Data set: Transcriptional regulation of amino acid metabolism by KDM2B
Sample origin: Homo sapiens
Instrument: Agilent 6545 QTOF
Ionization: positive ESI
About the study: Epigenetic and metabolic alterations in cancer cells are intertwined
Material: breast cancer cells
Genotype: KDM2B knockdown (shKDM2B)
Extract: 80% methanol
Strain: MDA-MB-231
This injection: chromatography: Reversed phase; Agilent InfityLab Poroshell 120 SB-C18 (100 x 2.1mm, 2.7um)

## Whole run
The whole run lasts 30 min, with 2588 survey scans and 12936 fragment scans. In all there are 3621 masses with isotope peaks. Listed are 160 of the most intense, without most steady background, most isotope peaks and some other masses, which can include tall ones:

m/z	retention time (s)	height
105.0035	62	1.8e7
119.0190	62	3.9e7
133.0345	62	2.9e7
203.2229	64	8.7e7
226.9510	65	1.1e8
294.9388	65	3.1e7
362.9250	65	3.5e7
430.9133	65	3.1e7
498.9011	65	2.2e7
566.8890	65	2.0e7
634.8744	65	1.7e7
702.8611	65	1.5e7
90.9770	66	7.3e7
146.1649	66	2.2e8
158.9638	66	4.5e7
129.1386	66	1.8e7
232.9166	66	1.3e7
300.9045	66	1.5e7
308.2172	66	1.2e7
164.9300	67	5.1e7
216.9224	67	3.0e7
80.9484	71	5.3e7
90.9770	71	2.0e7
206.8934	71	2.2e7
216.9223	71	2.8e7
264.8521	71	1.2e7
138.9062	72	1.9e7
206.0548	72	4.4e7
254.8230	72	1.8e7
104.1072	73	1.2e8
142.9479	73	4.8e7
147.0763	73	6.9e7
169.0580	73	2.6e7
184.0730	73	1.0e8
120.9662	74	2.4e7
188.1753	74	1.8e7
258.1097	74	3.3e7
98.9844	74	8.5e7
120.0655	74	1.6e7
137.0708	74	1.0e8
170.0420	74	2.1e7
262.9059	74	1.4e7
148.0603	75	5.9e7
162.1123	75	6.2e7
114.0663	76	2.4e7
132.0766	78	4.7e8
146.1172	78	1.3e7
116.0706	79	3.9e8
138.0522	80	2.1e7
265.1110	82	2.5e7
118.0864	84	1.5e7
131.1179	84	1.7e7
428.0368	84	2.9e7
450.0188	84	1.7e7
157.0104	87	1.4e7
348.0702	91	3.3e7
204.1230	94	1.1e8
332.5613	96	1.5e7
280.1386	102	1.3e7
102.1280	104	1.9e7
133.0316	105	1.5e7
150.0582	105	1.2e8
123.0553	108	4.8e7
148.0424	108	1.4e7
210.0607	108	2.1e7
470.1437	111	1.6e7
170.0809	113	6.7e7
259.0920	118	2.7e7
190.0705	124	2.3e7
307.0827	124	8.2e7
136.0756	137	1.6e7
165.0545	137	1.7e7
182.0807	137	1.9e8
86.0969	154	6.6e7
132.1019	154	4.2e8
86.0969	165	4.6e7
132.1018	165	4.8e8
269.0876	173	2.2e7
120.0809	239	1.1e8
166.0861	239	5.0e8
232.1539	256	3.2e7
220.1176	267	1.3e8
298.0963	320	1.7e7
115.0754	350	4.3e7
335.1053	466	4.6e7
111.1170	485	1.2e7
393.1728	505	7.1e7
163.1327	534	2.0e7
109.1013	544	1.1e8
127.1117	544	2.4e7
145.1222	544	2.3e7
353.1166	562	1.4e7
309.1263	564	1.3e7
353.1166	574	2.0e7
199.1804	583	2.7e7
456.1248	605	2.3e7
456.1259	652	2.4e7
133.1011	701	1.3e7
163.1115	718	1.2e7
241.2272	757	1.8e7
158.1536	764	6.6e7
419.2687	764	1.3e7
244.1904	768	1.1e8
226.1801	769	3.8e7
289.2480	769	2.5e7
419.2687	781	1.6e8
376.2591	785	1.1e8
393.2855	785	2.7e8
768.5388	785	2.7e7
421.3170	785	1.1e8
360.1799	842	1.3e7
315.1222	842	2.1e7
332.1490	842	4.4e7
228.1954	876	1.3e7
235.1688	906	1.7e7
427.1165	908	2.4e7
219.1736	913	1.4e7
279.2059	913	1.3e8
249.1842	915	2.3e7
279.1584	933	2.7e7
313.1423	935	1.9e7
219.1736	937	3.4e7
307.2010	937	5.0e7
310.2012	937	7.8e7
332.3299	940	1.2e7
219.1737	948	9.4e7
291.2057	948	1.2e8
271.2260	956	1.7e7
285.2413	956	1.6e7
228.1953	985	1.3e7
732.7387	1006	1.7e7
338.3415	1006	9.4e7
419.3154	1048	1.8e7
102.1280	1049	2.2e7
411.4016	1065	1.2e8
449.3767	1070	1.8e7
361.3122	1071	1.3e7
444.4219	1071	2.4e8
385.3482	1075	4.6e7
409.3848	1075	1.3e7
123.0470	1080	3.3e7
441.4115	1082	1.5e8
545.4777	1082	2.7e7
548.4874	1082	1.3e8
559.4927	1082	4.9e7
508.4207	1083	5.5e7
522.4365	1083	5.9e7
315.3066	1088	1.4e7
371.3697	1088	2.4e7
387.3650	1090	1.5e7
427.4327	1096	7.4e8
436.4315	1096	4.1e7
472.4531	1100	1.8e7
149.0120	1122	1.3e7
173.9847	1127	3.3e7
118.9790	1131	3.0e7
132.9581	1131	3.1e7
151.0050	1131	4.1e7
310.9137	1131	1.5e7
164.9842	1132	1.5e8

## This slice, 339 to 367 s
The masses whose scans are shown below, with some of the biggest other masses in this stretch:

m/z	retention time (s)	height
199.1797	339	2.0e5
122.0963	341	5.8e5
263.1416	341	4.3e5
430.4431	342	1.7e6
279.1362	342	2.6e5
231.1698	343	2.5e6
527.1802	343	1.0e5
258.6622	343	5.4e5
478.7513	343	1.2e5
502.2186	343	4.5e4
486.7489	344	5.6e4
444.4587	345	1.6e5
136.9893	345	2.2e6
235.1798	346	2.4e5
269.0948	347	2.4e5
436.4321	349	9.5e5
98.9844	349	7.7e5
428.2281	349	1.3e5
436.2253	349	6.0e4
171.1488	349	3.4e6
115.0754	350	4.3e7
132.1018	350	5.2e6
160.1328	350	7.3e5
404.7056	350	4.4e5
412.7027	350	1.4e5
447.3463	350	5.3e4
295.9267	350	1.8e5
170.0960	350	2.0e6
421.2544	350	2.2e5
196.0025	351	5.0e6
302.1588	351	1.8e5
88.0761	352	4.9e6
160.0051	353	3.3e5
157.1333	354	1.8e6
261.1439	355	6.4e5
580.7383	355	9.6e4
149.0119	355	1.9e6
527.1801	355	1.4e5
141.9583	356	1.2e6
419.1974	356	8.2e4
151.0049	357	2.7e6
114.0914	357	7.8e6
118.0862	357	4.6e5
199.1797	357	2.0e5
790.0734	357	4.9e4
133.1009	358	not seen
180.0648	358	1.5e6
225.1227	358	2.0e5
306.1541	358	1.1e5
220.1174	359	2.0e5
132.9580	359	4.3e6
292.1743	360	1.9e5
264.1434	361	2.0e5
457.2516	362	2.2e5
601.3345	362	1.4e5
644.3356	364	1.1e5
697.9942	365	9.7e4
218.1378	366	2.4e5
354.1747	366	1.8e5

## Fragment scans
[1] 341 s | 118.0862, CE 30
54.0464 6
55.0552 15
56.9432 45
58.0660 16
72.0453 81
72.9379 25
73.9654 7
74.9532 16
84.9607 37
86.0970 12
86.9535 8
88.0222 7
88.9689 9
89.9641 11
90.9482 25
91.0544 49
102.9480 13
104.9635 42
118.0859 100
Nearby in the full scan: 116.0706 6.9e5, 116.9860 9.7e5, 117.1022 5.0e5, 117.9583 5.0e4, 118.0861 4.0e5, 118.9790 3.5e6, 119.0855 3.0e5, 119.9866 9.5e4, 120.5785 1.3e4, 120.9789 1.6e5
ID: Tentative composition C5H12NO2+. Some main peaks are unassigned, so the spectrum may be mixed.

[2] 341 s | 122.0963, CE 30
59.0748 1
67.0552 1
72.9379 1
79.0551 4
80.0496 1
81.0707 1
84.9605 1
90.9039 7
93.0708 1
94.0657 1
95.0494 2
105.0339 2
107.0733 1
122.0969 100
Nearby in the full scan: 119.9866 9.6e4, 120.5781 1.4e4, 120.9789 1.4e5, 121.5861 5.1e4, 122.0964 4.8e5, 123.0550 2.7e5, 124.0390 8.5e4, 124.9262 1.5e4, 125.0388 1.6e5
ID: The ion is C8H12N+.

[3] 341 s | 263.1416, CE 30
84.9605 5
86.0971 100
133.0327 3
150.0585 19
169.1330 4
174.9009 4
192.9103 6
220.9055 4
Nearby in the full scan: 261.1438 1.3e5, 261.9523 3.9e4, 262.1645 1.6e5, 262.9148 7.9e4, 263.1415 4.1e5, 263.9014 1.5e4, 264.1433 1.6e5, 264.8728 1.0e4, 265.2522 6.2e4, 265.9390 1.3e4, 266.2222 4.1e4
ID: Putatively H-Ile-Met-OH (C11H22N2O3S, [M+H]+): CCC(C)C(N)C(=O)NC(CCSC)C(=O)O A positional isomer or stereoisomer could give the same spectrum.
Assigned peaks: 86.0971 C5H12N+; 133.0327 C5H9O2S+; 150.0585 C5H12NO2S+

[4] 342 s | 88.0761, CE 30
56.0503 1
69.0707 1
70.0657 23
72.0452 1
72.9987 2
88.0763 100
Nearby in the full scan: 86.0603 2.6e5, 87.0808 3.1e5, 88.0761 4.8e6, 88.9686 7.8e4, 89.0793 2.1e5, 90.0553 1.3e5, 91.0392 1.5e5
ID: The ion is C4H10NO+. Estimated probability 0.92.
Assigned peaks: 70.0657 C4H8N+ (loss of H2O); 88.0763 C4H10NO+ (precursor)
Ranked candidates: 28% Diethanolamine, OCCNCCO as [M+H-H2O]+; 5% 1,2-dimethylaziridin-2-ol, CN1CC1(C)O as [M+H]+; 4% 2-(1-Aziridinyl)ethanol, OCCN1CC1 as [M+H]+; 63% something else

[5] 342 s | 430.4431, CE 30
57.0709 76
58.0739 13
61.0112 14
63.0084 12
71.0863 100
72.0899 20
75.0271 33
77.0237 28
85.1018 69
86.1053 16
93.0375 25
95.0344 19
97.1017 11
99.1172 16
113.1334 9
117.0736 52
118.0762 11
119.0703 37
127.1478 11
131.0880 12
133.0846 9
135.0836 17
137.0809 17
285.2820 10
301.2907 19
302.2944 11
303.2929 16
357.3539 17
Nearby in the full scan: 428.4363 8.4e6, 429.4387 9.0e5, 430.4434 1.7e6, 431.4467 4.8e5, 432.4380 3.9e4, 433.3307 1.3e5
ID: Small ions: 119.0703 C5H11O3+, 113.1334 C8H17+, 99.1172 C7H15+, 97.1017 C7H13+, 85.1018 C6H13+, 77.0237 C2H5O3+, 71.0863 C5H11+.

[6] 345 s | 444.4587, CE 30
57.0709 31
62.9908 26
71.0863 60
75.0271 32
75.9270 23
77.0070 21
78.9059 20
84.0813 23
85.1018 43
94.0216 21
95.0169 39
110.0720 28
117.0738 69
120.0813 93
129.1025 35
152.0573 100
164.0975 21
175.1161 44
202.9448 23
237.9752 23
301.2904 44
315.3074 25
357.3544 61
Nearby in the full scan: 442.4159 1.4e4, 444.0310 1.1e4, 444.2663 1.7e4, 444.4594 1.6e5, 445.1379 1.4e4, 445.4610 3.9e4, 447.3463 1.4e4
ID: Small ions: 129.1025 C6H13N2O+, 120.0813 C8H10N+, 85.1018 C6H13+, 84.0813 C5H10N+, 71.0863 C5H11+. Possible markers: 120.0813 (phenylalanine immonium), 84.0813 (lysine or pipecolate immonium).

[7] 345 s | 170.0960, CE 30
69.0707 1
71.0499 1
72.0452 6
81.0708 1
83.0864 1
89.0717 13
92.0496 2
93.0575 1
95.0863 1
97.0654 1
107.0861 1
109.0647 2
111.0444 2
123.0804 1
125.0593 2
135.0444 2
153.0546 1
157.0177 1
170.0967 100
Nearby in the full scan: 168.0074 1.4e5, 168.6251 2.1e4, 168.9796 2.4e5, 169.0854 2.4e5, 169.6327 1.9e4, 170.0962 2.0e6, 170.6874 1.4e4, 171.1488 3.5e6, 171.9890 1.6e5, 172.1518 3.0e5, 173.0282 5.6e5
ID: The ion is C12H12N+.

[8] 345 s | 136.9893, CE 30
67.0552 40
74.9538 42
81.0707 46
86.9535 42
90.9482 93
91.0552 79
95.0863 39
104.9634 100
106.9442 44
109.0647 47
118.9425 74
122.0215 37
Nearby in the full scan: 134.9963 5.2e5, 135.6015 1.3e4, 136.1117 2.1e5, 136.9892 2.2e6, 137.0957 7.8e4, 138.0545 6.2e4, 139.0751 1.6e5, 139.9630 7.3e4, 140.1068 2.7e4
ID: Reads as iron adduct ion (FeC2H9O3+). Estimated probability 0.97.

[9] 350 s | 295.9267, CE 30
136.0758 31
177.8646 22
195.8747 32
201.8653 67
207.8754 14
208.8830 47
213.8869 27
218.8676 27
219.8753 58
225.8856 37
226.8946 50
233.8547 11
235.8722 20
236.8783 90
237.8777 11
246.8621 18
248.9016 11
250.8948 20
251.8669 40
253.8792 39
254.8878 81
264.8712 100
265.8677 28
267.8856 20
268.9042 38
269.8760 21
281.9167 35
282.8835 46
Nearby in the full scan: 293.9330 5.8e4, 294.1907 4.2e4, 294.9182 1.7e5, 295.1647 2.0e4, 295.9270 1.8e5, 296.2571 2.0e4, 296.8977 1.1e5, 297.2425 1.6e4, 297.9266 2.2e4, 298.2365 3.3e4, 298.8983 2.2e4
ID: Likely inorganic or metal-containing ion. Estimated probability 0.80.

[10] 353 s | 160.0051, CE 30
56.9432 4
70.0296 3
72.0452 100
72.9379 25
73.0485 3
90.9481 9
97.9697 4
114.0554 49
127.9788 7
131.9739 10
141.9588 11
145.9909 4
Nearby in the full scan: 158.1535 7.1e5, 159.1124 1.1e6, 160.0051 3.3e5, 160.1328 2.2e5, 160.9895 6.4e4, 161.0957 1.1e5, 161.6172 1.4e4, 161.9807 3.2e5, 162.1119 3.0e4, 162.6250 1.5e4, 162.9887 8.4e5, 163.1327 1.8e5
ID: Likely inorganic or metal-containing ion. Estimated probability 0.80.

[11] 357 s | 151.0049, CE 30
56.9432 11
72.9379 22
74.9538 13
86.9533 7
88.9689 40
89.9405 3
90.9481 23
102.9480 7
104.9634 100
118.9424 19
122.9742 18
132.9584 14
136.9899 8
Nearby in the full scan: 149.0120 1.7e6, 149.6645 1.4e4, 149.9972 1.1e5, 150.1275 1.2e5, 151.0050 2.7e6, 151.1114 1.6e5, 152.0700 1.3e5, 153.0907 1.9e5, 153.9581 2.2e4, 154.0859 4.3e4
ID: Likely inorganic or metal-containing ion. Estimated probability 0.80.

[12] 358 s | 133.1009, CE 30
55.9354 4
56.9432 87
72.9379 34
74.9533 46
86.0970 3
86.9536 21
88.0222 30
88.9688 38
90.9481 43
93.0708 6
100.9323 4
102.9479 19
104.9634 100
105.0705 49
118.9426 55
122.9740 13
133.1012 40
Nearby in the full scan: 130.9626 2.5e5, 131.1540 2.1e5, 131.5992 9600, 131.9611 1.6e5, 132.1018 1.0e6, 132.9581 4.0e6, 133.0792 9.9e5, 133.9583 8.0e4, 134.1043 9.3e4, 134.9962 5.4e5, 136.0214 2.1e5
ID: Likely inorganic or metal-containing ion. Estimated probability 0.80.

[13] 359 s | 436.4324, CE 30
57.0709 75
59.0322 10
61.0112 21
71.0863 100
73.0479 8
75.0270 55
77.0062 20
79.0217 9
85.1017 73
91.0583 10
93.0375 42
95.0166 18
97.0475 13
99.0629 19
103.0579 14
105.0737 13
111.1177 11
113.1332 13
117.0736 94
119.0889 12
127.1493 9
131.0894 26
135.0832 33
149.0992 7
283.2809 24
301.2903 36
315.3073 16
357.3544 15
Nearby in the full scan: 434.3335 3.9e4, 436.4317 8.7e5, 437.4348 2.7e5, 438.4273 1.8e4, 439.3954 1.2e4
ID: Small ions: 113.1332 C8H17+, 111.1177 C8H15+, 85.1017 C6H13+, 71.0863 C5H11+.

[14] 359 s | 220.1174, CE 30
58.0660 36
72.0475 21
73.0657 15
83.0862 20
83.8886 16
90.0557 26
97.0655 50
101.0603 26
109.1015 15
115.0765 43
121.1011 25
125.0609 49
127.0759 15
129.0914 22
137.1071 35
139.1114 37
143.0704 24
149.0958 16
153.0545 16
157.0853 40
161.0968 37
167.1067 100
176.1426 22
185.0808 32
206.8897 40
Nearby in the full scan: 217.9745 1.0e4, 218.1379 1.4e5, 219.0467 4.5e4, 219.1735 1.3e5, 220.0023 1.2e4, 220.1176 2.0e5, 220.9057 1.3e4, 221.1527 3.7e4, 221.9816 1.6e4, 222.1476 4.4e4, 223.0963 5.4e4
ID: The ion is C9H18NO5+. Estimated probability 0.99.
Assigned peaks: 73.0657 C4H9O+; 83.0862 C6H11+; 97.0655 C6H9O+; 101.0603 C5H9O2+; 109.1015 C8H13+; 115.0765 C6H11O2+; 125.0609 C7H9O2+; 127.0759 C7H11O2+ (loss of C2H7NO3); 129.0914 C7H13O2+ (loss of C2H5NO3); 143.0704 C7H11O3+ (loss of C2H7NO2); 153.0545 C8H9O3+; 185.0808 C9H13O4+ (loss of H2O + NH3)

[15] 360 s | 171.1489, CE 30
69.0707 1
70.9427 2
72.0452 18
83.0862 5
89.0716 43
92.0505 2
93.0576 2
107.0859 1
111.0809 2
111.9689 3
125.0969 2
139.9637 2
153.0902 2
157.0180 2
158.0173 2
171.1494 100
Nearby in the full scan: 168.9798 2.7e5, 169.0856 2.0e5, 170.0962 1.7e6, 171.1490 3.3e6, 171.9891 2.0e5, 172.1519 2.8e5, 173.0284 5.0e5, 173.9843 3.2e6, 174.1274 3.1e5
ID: Tentatively 3-Cyclohexyl-1,1-dimethylurea, CN(C)C(=O)NC1CCCCC1 (C9H18N2O, [M+H]+). Estimated probability 0.64.
Assigned peaks: 72.0452 C3H6NO+ (loss of C6H13N); 83.0862 C6H11+ (loss of C3H8N2O); 89.0716 C3H9N2O+ (loss of C6H10); 92.0505 C6H6N+; 111.0809 C7H11O+ (loss of C2H8N2); 125.0969 C8H13O+ (loss of CH6N2); 171.1494 C9H19N2O+ (precursor)
Ranked candidates for C9H18N2O [M+H]+: 64% 3-Cyclohexyl-1,1-dimethylurea, CN(C)C(=O)NC1CCCCC1; 36% something else

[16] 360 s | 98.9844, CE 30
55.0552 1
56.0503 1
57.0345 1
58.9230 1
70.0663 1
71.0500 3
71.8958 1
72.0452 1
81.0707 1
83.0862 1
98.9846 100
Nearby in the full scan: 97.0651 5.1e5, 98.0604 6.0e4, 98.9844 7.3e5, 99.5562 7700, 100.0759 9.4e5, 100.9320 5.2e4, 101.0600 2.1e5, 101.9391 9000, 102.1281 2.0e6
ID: No confident match or formula.

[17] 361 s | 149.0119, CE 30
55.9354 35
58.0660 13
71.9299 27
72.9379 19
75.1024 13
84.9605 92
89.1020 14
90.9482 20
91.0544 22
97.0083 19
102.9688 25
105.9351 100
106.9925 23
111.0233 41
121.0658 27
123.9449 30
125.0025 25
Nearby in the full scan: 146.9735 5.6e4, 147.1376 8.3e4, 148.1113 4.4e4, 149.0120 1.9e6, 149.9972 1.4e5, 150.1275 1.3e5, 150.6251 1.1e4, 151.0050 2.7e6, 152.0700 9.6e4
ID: Likely inorganic or metal-containing ion. Estimated probability 0.80.

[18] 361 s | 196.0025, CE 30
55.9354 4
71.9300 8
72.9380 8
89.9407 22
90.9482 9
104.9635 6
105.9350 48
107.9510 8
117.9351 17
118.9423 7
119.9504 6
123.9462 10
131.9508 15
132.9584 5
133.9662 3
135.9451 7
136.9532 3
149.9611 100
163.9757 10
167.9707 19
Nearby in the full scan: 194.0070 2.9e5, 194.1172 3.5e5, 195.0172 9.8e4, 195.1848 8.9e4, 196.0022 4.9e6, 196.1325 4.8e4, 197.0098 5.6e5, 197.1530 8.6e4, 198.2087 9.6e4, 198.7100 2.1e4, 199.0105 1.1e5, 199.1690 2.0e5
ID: Likely inorganic or metal-containing ion. Estimated probability 0.80.

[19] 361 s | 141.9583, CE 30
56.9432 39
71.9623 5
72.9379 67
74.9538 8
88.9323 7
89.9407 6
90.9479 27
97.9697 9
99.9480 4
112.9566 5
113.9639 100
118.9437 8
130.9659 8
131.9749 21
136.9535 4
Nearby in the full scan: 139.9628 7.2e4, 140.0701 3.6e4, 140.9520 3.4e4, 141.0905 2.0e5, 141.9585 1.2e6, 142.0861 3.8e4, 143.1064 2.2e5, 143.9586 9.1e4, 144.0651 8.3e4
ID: Likely inorganic or metal-containing ion. Estimated probability 0.80.

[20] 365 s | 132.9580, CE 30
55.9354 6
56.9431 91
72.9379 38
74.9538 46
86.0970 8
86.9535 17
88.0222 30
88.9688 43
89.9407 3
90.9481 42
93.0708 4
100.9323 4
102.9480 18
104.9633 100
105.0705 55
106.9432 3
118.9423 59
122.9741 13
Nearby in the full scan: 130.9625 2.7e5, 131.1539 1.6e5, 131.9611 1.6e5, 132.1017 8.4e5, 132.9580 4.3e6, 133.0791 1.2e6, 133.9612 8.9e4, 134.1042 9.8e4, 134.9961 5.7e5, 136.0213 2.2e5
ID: Likely inorganic or metal-containing ion. Estimated probability 0.80.

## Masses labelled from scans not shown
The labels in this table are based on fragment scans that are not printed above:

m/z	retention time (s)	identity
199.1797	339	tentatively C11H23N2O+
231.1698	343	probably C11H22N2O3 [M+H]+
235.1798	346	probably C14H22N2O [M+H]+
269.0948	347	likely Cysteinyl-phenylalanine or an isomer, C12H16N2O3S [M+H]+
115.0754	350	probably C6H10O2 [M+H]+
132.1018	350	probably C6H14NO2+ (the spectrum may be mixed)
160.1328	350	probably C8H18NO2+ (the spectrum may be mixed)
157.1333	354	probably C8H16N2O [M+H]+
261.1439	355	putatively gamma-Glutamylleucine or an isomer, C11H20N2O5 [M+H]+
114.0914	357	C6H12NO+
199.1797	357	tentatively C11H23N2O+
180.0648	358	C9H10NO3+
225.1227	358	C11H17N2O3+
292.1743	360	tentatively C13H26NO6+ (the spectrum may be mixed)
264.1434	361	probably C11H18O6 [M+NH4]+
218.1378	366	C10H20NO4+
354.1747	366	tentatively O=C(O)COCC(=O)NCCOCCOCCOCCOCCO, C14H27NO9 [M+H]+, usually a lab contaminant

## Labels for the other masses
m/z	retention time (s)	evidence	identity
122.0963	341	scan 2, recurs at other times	probably C8H12N+ (perhaps background, or a peak's tail)
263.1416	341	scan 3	putatively H-Ile-Met-OH or an isomer, C11H22N2O3S [M+H]+
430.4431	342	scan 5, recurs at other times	not assigned (perhaps background, or a peak's tail)
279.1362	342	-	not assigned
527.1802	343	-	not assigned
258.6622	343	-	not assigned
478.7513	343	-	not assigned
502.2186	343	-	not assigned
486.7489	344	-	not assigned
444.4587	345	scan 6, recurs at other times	not assigned (perhaps background, or a peak's tail)
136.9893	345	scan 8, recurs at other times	probably an iron adduct ion (perhaps background, or a peak's tail)
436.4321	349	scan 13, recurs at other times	not assigned (perhaps background, or a peak's tail)
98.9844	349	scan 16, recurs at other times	not assigned (perhaps background, or a peak's tail)
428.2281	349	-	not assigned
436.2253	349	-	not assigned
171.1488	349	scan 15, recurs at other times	tentatively 3-Cyclohexyl-1,1-dimethylurea, C9H18N2O [M+H]+ (perhaps background, or a peak's tail)
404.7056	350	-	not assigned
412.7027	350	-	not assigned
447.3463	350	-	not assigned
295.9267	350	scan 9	probably an inorganic or metal-containing ion
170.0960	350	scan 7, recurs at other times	probably C12H12N+ (perhaps background, or a peak's tail)
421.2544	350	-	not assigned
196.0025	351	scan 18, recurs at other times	probably an inorganic or metal-containing ion (perhaps background, or a peak's tail)
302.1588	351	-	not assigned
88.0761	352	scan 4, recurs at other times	C4H10NO+ (perhaps background, or a peak's tail)
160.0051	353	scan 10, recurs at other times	probably an inorganic or metal-containing ion (perhaps background, or a peak's tail)
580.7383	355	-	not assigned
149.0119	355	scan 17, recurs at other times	probably an inorganic or metal-containing ion (perhaps background, or a peak's tail)
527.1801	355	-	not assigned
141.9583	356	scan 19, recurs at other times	probably an inorganic or metal-containing ion (perhaps background, or a peak's tail)
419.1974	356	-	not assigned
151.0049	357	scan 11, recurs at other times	probably an inorganic or metal-containing ion (perhaps background, or a peak's tail)
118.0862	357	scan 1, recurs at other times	tentatively C5H12NO2+ (the spectrum may be mixed) (perhaps background, or a peak's tail)
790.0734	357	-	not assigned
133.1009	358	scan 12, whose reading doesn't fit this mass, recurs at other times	not assigned (perhaps background, or a peak's tail)
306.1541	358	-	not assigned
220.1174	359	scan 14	C9H18NO5+
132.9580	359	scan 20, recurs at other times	probably an inorganic or metal-containing ion (perhaps background, or a peak's tail)
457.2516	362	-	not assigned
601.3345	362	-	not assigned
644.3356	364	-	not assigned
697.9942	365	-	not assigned